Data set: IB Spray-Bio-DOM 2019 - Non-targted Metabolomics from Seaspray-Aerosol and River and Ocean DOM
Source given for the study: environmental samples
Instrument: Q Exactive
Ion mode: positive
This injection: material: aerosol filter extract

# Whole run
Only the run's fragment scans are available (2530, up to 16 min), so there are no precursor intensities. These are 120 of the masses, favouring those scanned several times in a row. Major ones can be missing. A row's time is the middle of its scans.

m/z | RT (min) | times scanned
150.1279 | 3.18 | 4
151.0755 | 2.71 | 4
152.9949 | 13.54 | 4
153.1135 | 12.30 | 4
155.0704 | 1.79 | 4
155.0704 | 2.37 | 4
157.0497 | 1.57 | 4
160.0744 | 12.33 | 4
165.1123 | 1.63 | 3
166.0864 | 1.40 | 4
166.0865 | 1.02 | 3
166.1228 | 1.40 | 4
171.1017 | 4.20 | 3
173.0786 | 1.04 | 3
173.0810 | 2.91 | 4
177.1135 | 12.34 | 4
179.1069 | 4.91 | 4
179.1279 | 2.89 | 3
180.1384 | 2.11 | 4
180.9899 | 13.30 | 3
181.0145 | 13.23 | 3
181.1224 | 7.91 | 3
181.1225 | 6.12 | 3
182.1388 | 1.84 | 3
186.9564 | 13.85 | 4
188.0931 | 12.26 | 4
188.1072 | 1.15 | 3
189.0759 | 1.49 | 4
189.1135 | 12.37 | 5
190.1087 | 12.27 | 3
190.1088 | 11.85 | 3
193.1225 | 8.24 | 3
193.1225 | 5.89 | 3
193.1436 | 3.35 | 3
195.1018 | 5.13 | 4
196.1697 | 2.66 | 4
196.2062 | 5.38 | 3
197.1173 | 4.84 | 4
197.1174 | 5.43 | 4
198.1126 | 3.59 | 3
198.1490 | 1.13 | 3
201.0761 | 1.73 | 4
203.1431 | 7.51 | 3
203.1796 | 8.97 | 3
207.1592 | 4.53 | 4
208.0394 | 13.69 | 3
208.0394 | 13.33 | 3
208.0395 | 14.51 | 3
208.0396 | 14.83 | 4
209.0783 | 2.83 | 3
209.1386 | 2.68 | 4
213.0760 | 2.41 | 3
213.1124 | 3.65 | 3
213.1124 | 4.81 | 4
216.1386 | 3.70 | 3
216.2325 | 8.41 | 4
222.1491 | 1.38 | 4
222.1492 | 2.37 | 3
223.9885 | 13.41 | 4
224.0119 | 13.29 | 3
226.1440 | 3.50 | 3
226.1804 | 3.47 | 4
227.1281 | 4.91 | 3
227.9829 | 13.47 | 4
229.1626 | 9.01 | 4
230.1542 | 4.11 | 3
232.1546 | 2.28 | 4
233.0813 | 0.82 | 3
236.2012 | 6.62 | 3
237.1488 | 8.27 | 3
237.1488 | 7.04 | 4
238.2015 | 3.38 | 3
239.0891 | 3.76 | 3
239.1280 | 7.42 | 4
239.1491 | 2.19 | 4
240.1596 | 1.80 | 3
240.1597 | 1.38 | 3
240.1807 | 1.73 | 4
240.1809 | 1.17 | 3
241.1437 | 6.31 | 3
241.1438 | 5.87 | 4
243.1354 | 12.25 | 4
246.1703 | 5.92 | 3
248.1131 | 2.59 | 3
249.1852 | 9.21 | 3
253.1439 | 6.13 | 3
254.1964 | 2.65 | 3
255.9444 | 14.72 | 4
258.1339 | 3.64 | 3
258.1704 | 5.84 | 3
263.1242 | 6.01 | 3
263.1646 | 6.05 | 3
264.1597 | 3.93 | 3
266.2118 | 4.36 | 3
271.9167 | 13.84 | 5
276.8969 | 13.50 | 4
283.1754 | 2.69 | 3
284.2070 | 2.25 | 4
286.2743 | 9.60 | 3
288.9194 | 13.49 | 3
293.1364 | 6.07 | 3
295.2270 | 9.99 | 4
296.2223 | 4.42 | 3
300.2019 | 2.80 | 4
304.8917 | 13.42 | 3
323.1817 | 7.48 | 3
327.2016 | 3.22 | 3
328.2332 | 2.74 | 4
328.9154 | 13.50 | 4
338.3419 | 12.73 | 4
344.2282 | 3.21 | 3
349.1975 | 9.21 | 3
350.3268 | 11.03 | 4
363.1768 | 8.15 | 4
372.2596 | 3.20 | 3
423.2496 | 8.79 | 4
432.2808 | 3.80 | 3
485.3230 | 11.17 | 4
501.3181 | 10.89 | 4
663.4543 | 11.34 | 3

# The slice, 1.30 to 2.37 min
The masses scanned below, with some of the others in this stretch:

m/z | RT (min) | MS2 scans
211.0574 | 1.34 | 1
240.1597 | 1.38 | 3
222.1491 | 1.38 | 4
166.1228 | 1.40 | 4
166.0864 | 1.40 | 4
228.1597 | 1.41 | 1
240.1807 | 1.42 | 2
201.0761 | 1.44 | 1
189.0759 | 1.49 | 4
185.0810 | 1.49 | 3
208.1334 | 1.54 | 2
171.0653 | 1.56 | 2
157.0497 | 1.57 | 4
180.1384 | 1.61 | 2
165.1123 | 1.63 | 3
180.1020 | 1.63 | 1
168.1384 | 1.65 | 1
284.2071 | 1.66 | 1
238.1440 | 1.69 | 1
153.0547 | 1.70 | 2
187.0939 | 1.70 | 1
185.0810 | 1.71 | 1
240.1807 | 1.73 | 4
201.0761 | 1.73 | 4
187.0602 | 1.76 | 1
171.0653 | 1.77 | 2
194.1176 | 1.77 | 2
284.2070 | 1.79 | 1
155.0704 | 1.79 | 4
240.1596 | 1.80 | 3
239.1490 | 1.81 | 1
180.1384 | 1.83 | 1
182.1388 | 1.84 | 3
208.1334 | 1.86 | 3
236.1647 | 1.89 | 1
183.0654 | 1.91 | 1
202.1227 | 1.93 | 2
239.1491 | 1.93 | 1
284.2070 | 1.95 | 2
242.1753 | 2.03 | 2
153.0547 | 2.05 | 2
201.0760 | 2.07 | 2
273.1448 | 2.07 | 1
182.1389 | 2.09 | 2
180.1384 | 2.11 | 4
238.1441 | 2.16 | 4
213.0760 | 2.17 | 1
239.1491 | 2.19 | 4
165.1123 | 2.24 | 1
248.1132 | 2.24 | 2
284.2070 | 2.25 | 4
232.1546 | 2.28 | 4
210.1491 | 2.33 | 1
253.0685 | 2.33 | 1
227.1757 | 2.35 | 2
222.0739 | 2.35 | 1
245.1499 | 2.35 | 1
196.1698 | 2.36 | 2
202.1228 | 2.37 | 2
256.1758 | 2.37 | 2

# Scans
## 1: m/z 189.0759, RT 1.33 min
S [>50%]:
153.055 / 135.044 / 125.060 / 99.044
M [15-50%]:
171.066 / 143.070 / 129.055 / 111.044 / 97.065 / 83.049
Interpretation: Ion formula C8H13O5+; adduct and structure open. (p = 0.98).
Peaks:
  m/z 83.049 C5H7O+
  m/z 97.065 C6H9O+ loss of C2H4O4
  m/z 99.044 C5H7O2+ loss of C3H6O3
  m/z 111.044 C6H7O2+ loss of C2H6O3
  m/z 125.060 C7H9O2+ loss of CH2O2 + H2O
  m/z 129.055 C6H9O3+ loss of C2H4O2
  m/z 135.044 C8H7O2+ loss of 3 H2O
  m/z 143.070 C7H11O3+ loss of CH2O2
  m/z 153.055 C8H9O3+ loss of 2 H2O
  m/z 171.066 C8H11O4+ loss of H2O

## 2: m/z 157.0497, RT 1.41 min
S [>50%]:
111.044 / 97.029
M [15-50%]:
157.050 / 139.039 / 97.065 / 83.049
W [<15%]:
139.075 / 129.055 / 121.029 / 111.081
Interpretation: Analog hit: Terrein | CC=CC1=CC(=O)C(O)C1O | [M+H]+ | delta +1.9793 | +O -CH2. So [M+H]+ of C7H8O4. The link is tentative.
Peaks:
  m/z 83.049 C5H7O+ loss of C2H2O3
  m/z 97.029 C5H5O2+ loss of C2H4O2
  m/z 111.044 C6H7O2+ loss of CH2O2
  m/z 121.029 C7H5O2+ loss of 2 H2O
  m/z 129.055 C6H9O3+ loss of CO
  m/z 139.039 C7H7O3+ loss of H2O
  m/z 157.050 C7H9O4+ (precursor)

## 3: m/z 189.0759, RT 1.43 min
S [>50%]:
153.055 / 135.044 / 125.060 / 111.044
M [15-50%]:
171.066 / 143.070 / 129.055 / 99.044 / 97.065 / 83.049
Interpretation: Level 3: related to the [M+H-H2O]+ ion of Quinic acid, O=C(O)C1(O)CC(O)C(O)C(O)C1, with +CH2 (+14.0157 Da). Ion formula C8H13O5+. The formula is firmer than the structure.
Peaks:
  m/z 83.049 C5H7O+
  m/z 97.065 C6H9O+ loss of C2H4O4
  m/z 99.044 C5H7O2+ loss of C3H6O3
  m/z 111.044 C6H7O2+ loss of C2H6O3
  m/z 125.060 C7H9O2+ loss of CH2O2 + H2O
  m/z 129.055 C6H9O3+ loss of C2H4O2
  m/z 135.044 C8H7O2+ loss of 3 H2O
  m/z 143.070 C7H11O3+ loss of CH2O2
  m/z 153.055 C8H9O3+ loss of 2 H2O
  m/z 171.066 C8H11O4+ loss of H2O

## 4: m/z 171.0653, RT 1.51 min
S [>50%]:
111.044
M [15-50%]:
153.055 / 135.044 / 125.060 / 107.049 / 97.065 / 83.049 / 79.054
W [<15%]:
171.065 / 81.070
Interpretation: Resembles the [M+H]+ spectrum of Hydroxyphenyllactic acid (O=C(O)C(O)Cc1ccc(O)cc1, m/z 183.0652); the precursor differs by -C. Ion C8H11O4+, neutral C8H10O4. The link is tentative.
Peaks:
  m/z 79.054 C6H7+ loss of C2H4O4
  m/z 81.070 C6H9+ loss of C2H2O4
  m/z 83.049 C5H7O+ loss of C3H4O3
  m/z 97.065 C6H9O+ loss of C2H2O3
  m/z 107.049 C7H7O+ loss of CH2O2 + H2O
  m/z 111.044 C6H7O2+ loss of C2H4O2
  m/z 125.060 C7H9O2+ loss of CH2O2
  m/z 135.044 C8H7O2+ loss of 2 H2O
  m/z 153.055 C8H9O3+ loss of H2O
  m/z 171.065 C8H11O4+ (precursor)

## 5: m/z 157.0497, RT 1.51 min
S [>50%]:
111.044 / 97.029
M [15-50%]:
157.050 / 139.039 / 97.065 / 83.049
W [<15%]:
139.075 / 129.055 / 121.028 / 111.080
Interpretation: Level 3: related to the [M+H]+ ion of Terrein, CC=CC1=CC(=O)C(O)C1O, with +O -CH2 (+1.9793 Da). That gives C7H8O4 ([M+H]+). The link is tentative.
Peaks:
  m/z 83.049 C5H7O+ loss of C2H2O3
  m/z 97.029 C5H5O2+ loss of C2H4O2
  m/z 111.044 C6H7O2+ loss of CH2O2
  m/z 121.028 C7H5O2+ loss of 2 H2O
  m/z 129.055 C6H9O3+ loss of CO
  m/z 139.039 C7H7O3+ loss of H2O
  m/z 157.050 C7H9O4+ (precursor)

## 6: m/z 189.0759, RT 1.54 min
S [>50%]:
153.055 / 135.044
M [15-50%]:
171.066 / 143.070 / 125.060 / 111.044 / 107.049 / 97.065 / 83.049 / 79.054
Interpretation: Ion formula C8H13O5+; adduct and structure open. (p = 0.98).
Peaks:
  m/z 79.054 C6H7+
  m/z 83.049 C5H7O+
  m/z 97.065 C6H9O+ loss of C2H4O4
  m/z 107.049 C7H7O+
  m/z 111.044 C6H7O2+ loss of C2H6O3
  m/z 125.060 C7H9O2+ loss of CH2O2 + H2O
  m/z 135.044 C8H7O2+ loss of 3 H2O
  m/z 143.070 C7H11O3+ loss of CH2O2
  m/z 153.055 C8H9O3+ loss of 2 H2O
  m/z 171.066 C8H11O4+ loss of H2O

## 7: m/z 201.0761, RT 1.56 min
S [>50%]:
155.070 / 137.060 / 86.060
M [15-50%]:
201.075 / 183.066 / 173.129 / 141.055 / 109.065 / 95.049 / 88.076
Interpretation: Ion formula C9H13O5+; adduct and structure open. (p = 0.98).
Peaks:
  m/z 95.049 C6H7O+
  m/z 109.065 C7H9O+ loss of C2H4O4
  m/z 137.060 C8H9O2+ loss of CH2O2 + H2O
  m/z 141.055 C7H9O3+ loss of C2H4O2
  m/z 155.070 C8H11O3+ loss of CH2O2
  m/z 183.066 C9H11O4+ loss of H2O
  m/z 201.075 C9H13O5+ (precursor)

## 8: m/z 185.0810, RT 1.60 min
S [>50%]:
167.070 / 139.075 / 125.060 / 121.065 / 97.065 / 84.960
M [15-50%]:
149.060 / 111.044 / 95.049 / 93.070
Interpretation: C9H13O4+; most likely C9H12O4 as [M+H]+. No structure assigned. (p = 0.80).
Peaks:
  m/z 93.070 C7H9+ loss of C2H4O4
  m/z 95.049 C6H7O+ loss of C3H6O3
  m/z 97.065 C6H9O+ loss of C3H4O3
  m/z 111.044 C6H7O2+ loss of C3H6O2
  m/z 121.065 C8H9O+ loss of CH2O2 + H2O
  m/z 125.060 C7H9O2+ loss of C2H4O2
  m/z 139.075 C8H11O2+ loss of CH2O2
  m/z 149.060 C9H9O2+ loss of 2 H2O
  m/z 167.070 C9H11O3+ loss of H2O

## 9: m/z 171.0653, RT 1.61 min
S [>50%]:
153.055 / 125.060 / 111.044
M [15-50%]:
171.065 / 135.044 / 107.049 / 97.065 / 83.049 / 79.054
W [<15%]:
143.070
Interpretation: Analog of Hydroxyphenyllactic acid (O=C(O)C(O)Cc1ccc(O)cc1); mass difference -12.0000, -C. Ion C8H11O4+, neutral C8H10O4. The formula is firmer than the structure.
Peaks:
  m/z 79.054 C6H7+ loss of C2H4O4
  m/z 83.049 C5H7O+ loss of C3H4O3
  m/z 97.065 C6H9O+ loss of C2H2O3
  m/z 107.049 C7H7O+ loss of CH2O2 + H2O
  m/z 111.044 C6H7O2+ loss of C2H4O2
  m/z 125.060 C7H9O2+ loss of CH2O2
  m/z 135.044 C8H7O2+ loss of 2 H2O
  m/z 153.055 C8H9O3+ loss of H2O
  m/z 171.065 C8H11O4+ (precursor)

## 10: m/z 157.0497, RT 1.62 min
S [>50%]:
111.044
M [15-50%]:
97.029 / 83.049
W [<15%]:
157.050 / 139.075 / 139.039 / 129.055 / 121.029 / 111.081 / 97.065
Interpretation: C7H9O4+; most likely C7H8O4 as [M+H]+. No structure assigned. (p = 0.84).
Peaks:
  m/z 83.049 C5H7O+ loss of C2H2O3
  m/z 97.029 C5H5O2+ loss of C2H4O2
  m/z 111.044 C6H7O2+ loss of CH2O2
  m/z 121.029 C7H5O2+ loss of 2 H2O
  m/z 129.055 C6H9O3+ loss of CO
  m/z 139.039 C7H7O3+ loss of H2O
  m/z 157.050 C7H9O4+ (precursor)

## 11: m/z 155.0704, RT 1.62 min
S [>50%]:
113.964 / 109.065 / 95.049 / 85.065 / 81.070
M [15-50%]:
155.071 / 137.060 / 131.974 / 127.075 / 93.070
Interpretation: Ion formula C8H11O3+; adduct and structure open. (p = 0.99).
Peaks:
  m/z 81.070 C6H9+ loss of C2H2O3
  m/z 85.065 C5H9O+ loss of C3H2O2
  m/z 93.070 C7H9+ loss of CH2O3
  m/z 95.049 C6H7O+ loss of C2H4O2
  m/z 109.065 C7H9O+ loss of CH2O2
  m/z 127.075 C7H11O2+ loss of CO
  m/z 137.060 C8H9O2+ loss of H2O
  m/z 155.071 C8H11O3+ (precursor)

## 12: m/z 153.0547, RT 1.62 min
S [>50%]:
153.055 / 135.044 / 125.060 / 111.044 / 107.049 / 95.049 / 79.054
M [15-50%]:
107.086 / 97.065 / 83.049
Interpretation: Ion formula C8H9O3+; adduct and structure open. (p = 1.00).
Peaks:
  m/z 79.054 C6H7+ loss of C2H2O3
  m/z 83.049 C5H7O+ loss of C3H2O2
  m/z 95.049 C6H7O+ loss of C2H2O2
  m/z 97.065 C6H9O+ loss of C2O2
  m/z 107.049 C7H7O+ loss of CH2O2
  m/z 111.044 C6H7O2+ loss of C2H2O
  m/z 125.060 C7H9O2+ loss of CO
  m/z 135.044 C8H7O2+ loss of H2O
  m/z 153.055 C8H9O3+ (precursor)

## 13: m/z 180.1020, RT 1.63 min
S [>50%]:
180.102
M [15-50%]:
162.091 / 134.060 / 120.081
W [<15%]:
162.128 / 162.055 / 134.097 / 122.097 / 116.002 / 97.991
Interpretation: Ion formula C10H14NO2+; adduct and structure open. (p = 1.00).
Peaks:
  m/z 120.081 C8H10N+ loss of C2H4O2
  m/z 122.097 C8H12N+ loss of C2H2O2
  m/z 134.060 C8H8NO+ loss of C2H6O
  m/z 134.097 C9H12N+ loss of CH2O2
  m/z 162.091 C10H12NO+ loss of H2O
  m/z 180.102 C10H14NO2+ (precursor)

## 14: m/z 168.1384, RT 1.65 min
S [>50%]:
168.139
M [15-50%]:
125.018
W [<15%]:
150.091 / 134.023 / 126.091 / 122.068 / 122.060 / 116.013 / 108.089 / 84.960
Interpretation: Best ion formula, uncertain: C10H18NO+.

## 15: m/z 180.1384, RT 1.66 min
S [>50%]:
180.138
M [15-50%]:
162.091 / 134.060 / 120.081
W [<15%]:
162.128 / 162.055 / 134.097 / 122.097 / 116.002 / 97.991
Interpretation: Ion formula C11H18NO+; adduct and structure open. (p = 0.99).
Peaks:
  m/z 120.081 C8H10N+ loss of C3H8O
  m/z 122.097 C8H12N+ loss of C3H6O
  m/z 134.097 C9H12N+ loss of C2H6O
  m/z 162.128 C11H16N+ loss of H2O
  m/z 180.138 C11H18NO+ (precursor)

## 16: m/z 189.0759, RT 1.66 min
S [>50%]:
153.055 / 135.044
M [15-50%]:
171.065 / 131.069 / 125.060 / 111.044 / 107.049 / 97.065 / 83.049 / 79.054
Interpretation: Ion formula C8H13O5+; adduct and structure open. (p = 0.98).
Peaks:
  m/z 79.054 C6H7+
  m/z 83.049 C5H7O+
  m/z 97.065 C6H9O+ loss of C2H4O4
  m/z 107.049 C7H7O+
  m/z 111.044 C6H7O2+ loss of C2H6O3
  m/z 125.060 C7H9O2+ loss of CH2O2 + H2O
  m/z 135.044 C8H7O2+ loss of 3 H2O
  m/z 153.055 C8H9O3+ loss of 2 H2O
  m/z 171.065 C8H11O4+ loss of H2O

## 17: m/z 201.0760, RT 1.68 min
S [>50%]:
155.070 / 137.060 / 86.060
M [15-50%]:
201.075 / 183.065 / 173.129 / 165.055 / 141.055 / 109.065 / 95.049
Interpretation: Ion formula C9H13O5+; adduct and structure open. (p = 0.98).
Peaks:
  m/z 95.049 C6H7O+
  m/z 109.065 C7H9O+ loss of C2H4O4
  m/z 137.060 C8H9O2+ loss of CH2O2 + H2O
  m/z 141.055 C7H9O3+ loss of C2H4O2
  m/z 155.070 C8H11O3+ loss of CH2O2
  m/z 165.055 C9H9O3+ loss of 2 H2O
  m/z 183.065 C9H11O4+ loss of H2O
  m/z 201.075 C9H13O5+ (precursor)

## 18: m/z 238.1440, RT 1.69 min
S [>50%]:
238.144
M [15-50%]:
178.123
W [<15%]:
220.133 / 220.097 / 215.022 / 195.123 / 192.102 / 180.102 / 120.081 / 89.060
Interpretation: Ion formula C13H20NO3+; adduct and structure open. (p = 0.96).
Peaks:
  m/z 120.081 C8H10N+
  m/z 178.123 C11H16NO+ loss of C2H4O2
  m/z 180.102 C10H14NO2+ loss of C3H6O
  m/z 192.102 C11H14NO2+ loss of C2H6O
  m/z 220.133 C13H18NO2+ loss of H2O
  m/z 238.144 C13H20NO3+ (precursor)

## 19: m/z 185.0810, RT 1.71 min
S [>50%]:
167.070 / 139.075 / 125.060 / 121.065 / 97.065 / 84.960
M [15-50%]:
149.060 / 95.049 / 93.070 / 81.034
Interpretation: Ion formula C9H13O4+; adduct and structure open. (p = 0.97).
Peaks:
  m/z 81.034 C5H5O+
  m/z 93.070 C7H9+ loss of C2H4O4
  m/z 95.049 C6H7O+ loss of C3H6O3
  m/z 97.065 C6H9O+ loss of C3H4O3
  m/z 121.065 C8H9O+ loss of CH2O2 + H2O
  m/z 125.060 C7H9O2+ loss of C2H4O2
  m/z 139.075 C8H11O2+ loss of CH2O2
  m/z 149.060 C9H9O2+ loss of 2 H2O
  m/z 167.070 C9H11O3+ loss of H2O

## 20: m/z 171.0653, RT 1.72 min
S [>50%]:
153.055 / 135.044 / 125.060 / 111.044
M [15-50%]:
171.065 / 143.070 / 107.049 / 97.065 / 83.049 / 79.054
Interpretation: Ion formula C8H11O4+; adduct and structure open. (p = 1.00).
Peaks:
  m/z 79.054 C6H7+ loss of C2H4O4
  m/z 83.049 C5H7O+ loss of C3H4O3
  m/z 97.065 C6H9O+ loss of C2H2O3
  m/z 107.049 C7H7O+ loss of CH2O2 + H2O
  m/z 111.044 C6H7O2+ loss of C2H4O2
  m/z 125.060 C7H9O2+ loss of CH2O2
  m/z 135.044 C8H7O2+ loss of 2 H2O
  m/z 143.070 C7H11O3+ loss of CO
  m/z 153.055 C8H9O3+ loss of H2O
  m/z 171.065 C8H11O4+ (precursor)

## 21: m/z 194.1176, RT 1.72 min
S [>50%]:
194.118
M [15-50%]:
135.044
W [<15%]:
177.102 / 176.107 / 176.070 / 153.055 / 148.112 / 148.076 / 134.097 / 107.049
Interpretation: C11H16NO2+; most likely C11H15NO2 as [M+H]+. No structure assigned. (p = 0.82).
Peaks:
  m/z 107.049 C7H7O+ loss of C4H9NO
  m/z 134.097 C9H12N+ loss of C2H4O2
  m/z 135.044 C8H7O2+ loss of C3H9N
  m/z 148.076 C9H10NO+ loss of C2H6O
  m/z 148.112 C10H14N+ loss of CH2O2
  m/z 176.107 C11H14NO+ loss of H2O
  m/z 194.118 C11H16NO2+ (precursor)
Candidates for C11H15NO2 [M+H]+, with the chance of each:
  2-phenyl-2-(propylamino)acetic acid, CCCNC(C(=O)O)c1ccccc1, p=0.13
  2-phenyl-2-(trimethylazaniumyl)acetate, C[N+](C)(C)C(C(=O)[O-])c1ccccc1, p=0.07
  other, p=0.80

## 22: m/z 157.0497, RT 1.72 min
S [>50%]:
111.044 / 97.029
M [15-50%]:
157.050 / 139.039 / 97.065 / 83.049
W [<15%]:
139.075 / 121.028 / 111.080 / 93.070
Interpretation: C7H9O4+; most likely C7H8O4 as [M+H]+. No structure assigned. (p = 0.85).
Peaks:
  m/z 83.049 C5H7O+ loss of C2H2O3
  m/z 97.029 C5H5O2+ loss of C2H4O2
  m/z 111.044 C6H7O2+ loss of CH2O2
  m/z 121.028 C7H5O2+ loss of 2 H2O
  m/z 139.039 C7H7O3+ loss of H2O
  m/z 157.050 C7H9O4+ (precursor)

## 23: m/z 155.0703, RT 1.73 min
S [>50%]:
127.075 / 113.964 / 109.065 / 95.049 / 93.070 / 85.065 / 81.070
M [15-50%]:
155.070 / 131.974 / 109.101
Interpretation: Ion formula C8H11O3+; adduct and structure open. (p = 0.99).
Peaks:
  m/z 81.070 C6H9+ loss of C2H2O3
  m/z 85.065 C5H9O+ loss of C3H2O2
  m/z 93.070 C7H9+ loss of CH2O3
  m/z 95.049 C6H7O+ loss of C2H4O2
  m/z 109.065 C7H9O+ loss of CH2O2
  m/z 127.075 C7H11O2+ loss of CO
  m/z 155.070 C8H11O3+ (precursor)

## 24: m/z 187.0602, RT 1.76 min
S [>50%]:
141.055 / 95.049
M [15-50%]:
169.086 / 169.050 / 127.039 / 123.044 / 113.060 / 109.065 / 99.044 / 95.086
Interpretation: Ion formula C8H11O5+; adduct and structure open. (p = 0.99).
Peaks:
  m/z 95.049 C6H7O+ loss of C2H4O4
  m/z 99.044 C5H7O2+ loss of C3H4O3
  m/z 109.065 C7H9O+ loss of CH2O4
  m/z 113.060 C6H9O2+ loss of C2H2O3
  m/z 123.044 C7H7O2+ loss of CH2O2 + H2O
  m/z 127.039 C6H7O3+ loss of C2H4O2
  m/z 141.055 C7H9O3+ loss of CH2O2
  m/z 169.050 C8H9O4+ loss of H2O

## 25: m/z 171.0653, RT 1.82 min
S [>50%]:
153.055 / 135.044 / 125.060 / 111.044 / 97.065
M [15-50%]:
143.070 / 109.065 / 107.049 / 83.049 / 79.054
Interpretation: Ion formula C8H11O4+; adduct and structure open. (p = 1.00).
Peaks:
  m/z 79.054 C6H7+ loss of C2H4O4
  m/z 83.049 C5H7O+ loss of C3H4O3
  m/z 97.065 C6H9O+ loss of C2H2O3
  m/z 107.049 C7H7O+ loss of CH2O2 + H2O
  m/z 109.065 C7H9O+ loss of CH2O3
  m/z 111.044 C6H7O2+ loss of C2H4O2
  m/z 125.060 C7H9O2+ loss of CH2O2
  m/z 135.044 C8H7O2+ loss of 2 H2O
  m/z 143.070 C7H11O3+ loss of CO
  m/z 153.055 C8H9O3+ loss of H2O

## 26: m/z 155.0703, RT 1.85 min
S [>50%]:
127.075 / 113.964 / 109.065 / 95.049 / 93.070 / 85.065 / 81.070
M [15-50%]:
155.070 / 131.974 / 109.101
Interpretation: Ion formula C8H11O3+; adduct and structure open. (p = 0.99).
Peaks:
  m/z 81.070 C6H9+ loss of C2H2O3
  m/z 85.065 C5H9O+ loss of C3H2O2
  m/z 93.070 C7H9+ loss of CH2O3
  m/z 95.049 C6H7O+ loss of C2H4O2
  m/z 109.065 C7H9O+ loss of CH2O2
  m/z 127.075 C7H11O2+ loss of CO
  m/z 155.070 C8H11O3+ (precursor)

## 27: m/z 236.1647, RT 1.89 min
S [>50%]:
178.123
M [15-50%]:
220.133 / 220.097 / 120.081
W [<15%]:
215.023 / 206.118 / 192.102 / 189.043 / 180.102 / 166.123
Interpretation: C14H22NO2+; most likely C14H21NO2 as [M+H]+. No structure assigned. (p = 0.84).
Peaks:
  m/z 120.081 C8H10N+
  m/z 166.123 C10H16NO+ loss of C4H6O
  m/z 178.123 C11H16NO+ loss of C3H6O
  m/z 180.102 C10H14NO2+ loss of C4H8
  m/z 192.102 C11H14NO2+ loss of C3H8
  m/z 206.118 C12H16NO2+ loss of C2H6
  m/z 220.133 C13H18NO2+ loss of CH4

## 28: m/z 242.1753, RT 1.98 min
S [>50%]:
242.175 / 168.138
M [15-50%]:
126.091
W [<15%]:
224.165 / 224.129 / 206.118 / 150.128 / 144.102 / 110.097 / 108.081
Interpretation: C13H24NO3+; most likely C13H23NO3 as [M+H]+. No structure assigned. (p = 0.94).
Peaks:
  m/z 108.081 C7H10N+
  m/z 126.091 C7H12NO+
  m/z 144.102 C7H14NO2+ loss of C6H10O
  m/z 150.128 C10H16N+ loss of C3H8O3
  m/z 168.138 C10H18NO+ loss of C3H6O2
  m/z 224.165 C13H22NO2+ loss of H2O
  m/z 242.175 C13H24NO3+ (precursor)

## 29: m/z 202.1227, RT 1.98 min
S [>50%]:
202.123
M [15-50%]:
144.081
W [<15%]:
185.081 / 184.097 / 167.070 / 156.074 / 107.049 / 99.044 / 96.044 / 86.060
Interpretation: Best ion formula, uncertain: C13H16NO+. (p = 0.63).
Peaks:
  m/z 86.060 C4H8NO+
  m/z 96.044 C5H6NO+
  m/z 107.049 C7H7O+ loss of C6H9N
  m/z 144.081 C10H10N+ loss of C3H6O
  m/z 202.123 C13H16NO+ (precursor)
Candidates for C13H15NO [M+H]+, with the chance of each:
  5-(1H-indol-3-yl)pentan-2-one, CC(=O)CCCc1c[nH]c2ccccc12, p=0.13
  other, p=0.87

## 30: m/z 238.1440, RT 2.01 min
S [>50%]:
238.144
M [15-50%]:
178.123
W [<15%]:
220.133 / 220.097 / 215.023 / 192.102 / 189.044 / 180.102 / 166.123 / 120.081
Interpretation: Ion formula C13H20NO3+; adduct and structure open. (p = 0.97).
Peaks:
  m/z 120.081 C8H10N+
  m/z 166.123 C10H16NO+ loss of C3H4O2
  m/z 178.123 C11H16NO+ loss of C2H4O2
  m/z 180.102 C10H14NO2+ loss of C3H6O
  m/z 192.102 C11H14NO2+ loss of C2H6O
  m/z 220.133 C13H18NO2+ loss of H2O
  m/z 238.144 C13H20NO3+ (precursor)

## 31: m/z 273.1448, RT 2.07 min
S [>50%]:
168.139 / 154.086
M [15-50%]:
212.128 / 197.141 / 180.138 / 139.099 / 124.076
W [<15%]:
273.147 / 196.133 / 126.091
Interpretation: Best ion formula, uncertain: C12H21N2O5+. This ion alone may not settle the call. (p = 0.57).
Peaks:
  m/z 124.076 C7H10NO+
  m/z 126.091 C7H12NO+
  m/z 154.086 C8H12NO2+
  m/z 168.139 C10H18NO+
  m/z 180.138 C11H18NO+ loss of CH3NO4
  m/z 196.133 C11H18NO2+ loss of CH3NO3
  m/z 212.128 C11H18NO3+ loss of CH3NO2
  m/z 273.147 C12H21N2O5+ (precursor)

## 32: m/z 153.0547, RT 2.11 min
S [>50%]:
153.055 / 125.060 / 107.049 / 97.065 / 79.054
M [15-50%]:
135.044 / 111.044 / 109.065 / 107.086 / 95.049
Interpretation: Ion formula C8H9O3+; adduct and structure open. (p = 1.00).
Peaks:
  m/z 79.054 C6H7+ loss of C2H2O3
  m/z 95.049 C6H7O+ loss of C2H2O2
  m/z 97.065 C6H9O+ loss of C2O2
  m/z 107.049 C7H7O+ loss of CH2O2
  m/z 109.065 C7H9O+ loss of CO2
  m/z 111.044 C6H7O2+ loss of C2H2O
  m/z 125.060 C7H9O2+ loss of CO
  m/z 135.044 C8H7O2+ loss of H2O
  m/z 153.055 C8H9O3+ (precursor)

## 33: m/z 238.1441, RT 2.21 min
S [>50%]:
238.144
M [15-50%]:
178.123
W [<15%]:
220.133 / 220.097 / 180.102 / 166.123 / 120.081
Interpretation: Ion formula C13H20NO3+; adduct and structure open. (p = 0.97).
Peaks:
  m/z 120.081 C8H10N+
  m/z 166.123 C10H16NO+ loss of C3H4O2
  m/z 178.123 C11H16NO+ loss of C2H4O2
  m/z 180.102 C10H14NO2+ loss of C3H6O
  m/z 220.133 C13H18NO2+ loss of H2O
  m/z 238.144 C13H20NO3+ (precursor)

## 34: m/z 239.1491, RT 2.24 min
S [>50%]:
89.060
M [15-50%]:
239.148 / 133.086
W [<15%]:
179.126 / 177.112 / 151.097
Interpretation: Ion formula C10H23O6+; adduct and structure open. (p = 1.00). Class: Organooxygen compounds. Possibly formed in the source.
Peaks:
  m/z 89.060 C4H9O2+
  m/z 239.148 C10H23O6+ (precursor)

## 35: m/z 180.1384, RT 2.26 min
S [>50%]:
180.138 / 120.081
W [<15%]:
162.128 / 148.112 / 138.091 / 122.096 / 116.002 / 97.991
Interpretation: Ion formula C11H18NO+; adduct and structure open. (p = 1.00).
Peaks:
  m/z 120.081 C8H10N+ loss of C3H8O
  m/z 122.096 C8H12N+ loss of C3H6O
  m/z 138.091 C8H12NO+ loss of C3H6
  m/z 148.112 C10H14N+ loss of CH4O
  m/z 162.128 C11H16N+ loss of H2O
  m/z 180.138 C11H18NO+ (precursor)

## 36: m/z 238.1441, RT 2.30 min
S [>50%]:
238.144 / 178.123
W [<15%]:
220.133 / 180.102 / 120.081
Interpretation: Ion formula C13H20NO3+; adduct and structure open. (p = 0.97).
Peaks:
  m/z 120.081 C8H10N+
  m/z 178.123 C11H16NO+ loss of C2H4O2
  m/z 180.102 C10H14NO2+ loss of C3H6O
  m/z 220.133 C13H18NO2+ loss of H2O
  m/z 238.144 C13H20NO3+ (precursor)

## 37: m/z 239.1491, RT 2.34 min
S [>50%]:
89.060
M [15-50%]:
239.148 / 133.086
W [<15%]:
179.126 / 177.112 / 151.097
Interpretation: Ion formula C10H23O6+; adduct and structure open. Possibly formed in the source. (p = 1.00).
Peaks:
  m/z 89.060 C4H9O2+
  m/z 177.112 C8H17O4+ loss of C2H6O2
  m/z 239.148 C10H23O6+ (precursor)

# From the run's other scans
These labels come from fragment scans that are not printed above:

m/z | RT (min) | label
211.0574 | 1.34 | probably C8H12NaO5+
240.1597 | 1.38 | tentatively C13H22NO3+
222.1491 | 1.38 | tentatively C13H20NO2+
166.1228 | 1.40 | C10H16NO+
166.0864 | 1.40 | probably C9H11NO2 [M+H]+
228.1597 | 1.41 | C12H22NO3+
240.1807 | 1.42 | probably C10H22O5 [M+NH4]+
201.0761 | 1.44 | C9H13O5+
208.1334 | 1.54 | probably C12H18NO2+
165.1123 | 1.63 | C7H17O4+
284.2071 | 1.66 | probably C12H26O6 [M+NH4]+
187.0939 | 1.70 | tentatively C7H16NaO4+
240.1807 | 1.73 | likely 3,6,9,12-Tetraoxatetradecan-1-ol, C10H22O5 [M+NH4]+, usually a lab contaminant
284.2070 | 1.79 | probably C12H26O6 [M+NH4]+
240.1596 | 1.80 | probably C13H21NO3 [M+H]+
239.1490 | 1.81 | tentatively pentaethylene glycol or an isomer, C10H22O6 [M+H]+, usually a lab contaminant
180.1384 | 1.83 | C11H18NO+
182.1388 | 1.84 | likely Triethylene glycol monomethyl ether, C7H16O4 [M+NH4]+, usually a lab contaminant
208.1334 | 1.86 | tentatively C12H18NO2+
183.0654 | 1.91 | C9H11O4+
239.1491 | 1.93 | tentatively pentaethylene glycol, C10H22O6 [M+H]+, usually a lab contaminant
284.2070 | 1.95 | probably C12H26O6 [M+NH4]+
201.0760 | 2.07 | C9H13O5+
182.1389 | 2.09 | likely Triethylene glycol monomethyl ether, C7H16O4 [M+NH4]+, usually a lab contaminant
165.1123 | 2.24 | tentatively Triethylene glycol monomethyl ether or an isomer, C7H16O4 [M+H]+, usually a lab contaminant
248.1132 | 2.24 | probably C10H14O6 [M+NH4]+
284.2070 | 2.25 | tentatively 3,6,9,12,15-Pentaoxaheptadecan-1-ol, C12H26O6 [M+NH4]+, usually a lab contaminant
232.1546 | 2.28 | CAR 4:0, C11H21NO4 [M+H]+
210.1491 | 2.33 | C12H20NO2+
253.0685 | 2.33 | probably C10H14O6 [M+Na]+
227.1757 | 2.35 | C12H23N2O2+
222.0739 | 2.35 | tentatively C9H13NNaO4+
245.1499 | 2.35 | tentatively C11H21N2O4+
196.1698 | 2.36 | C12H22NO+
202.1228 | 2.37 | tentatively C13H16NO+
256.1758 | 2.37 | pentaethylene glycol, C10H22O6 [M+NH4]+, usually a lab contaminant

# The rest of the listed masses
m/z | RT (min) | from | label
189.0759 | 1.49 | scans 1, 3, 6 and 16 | C8H13O5+
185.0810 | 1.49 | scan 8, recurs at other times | probably C9H12O4 [M+H]+ (perhaps background, or a peak's tail)
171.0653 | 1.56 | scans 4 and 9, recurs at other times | probably C8H10O4 [M+H]+ (perhaps background, or a peak's tail)
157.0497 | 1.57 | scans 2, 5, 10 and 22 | probably C7H8O4 [M+H]+
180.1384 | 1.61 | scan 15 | C11H18NO+
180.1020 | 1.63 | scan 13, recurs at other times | C10H14NO2+ (perhaps background, or a peak's tail)
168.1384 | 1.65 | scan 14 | tentatively C10H18NO+
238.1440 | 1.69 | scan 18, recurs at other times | C13H20NO3+ (perhaps background, or a peak's tail)
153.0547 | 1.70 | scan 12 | C8H9O3+
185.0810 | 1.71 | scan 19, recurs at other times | C9H13O4+ (perhaps background, or a peak's tail)
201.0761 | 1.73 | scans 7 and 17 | C9H13O5+
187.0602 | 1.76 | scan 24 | C8H11O5+
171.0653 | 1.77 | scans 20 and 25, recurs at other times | C8H11O4+ (perhaps background, or a peak's tail)
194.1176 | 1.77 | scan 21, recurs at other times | probably C11H15NO2 [M+H]+ (perhaps background, or a peak's tail)
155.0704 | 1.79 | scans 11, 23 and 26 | C8H11O3+
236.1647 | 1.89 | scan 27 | probably C14H21NO2 [M+H]+
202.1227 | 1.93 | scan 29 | tentatively C13H16NO+
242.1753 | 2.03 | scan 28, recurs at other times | probably C13H23NO3 [M+H]+ (perhaps background, or a peak's tail)
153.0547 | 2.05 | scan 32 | C8H9O3+
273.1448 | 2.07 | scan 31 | tentatively C12H21N2O5+
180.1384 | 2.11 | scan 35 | C11H18NO+
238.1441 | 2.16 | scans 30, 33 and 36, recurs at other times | C13H20NO3+ (perhaps background, or a peak's tail)
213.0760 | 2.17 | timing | probably [M+H-H2O]+ of the molecule that gives 248.1132 (C10H14O6)
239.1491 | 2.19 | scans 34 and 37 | C10H23O6+

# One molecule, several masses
- At 2.24 min, 2 masses probably come from one molecule, C10H14O6: 248.1132 [M+NH4]+ and 213.0760 [M+H-H2O]+.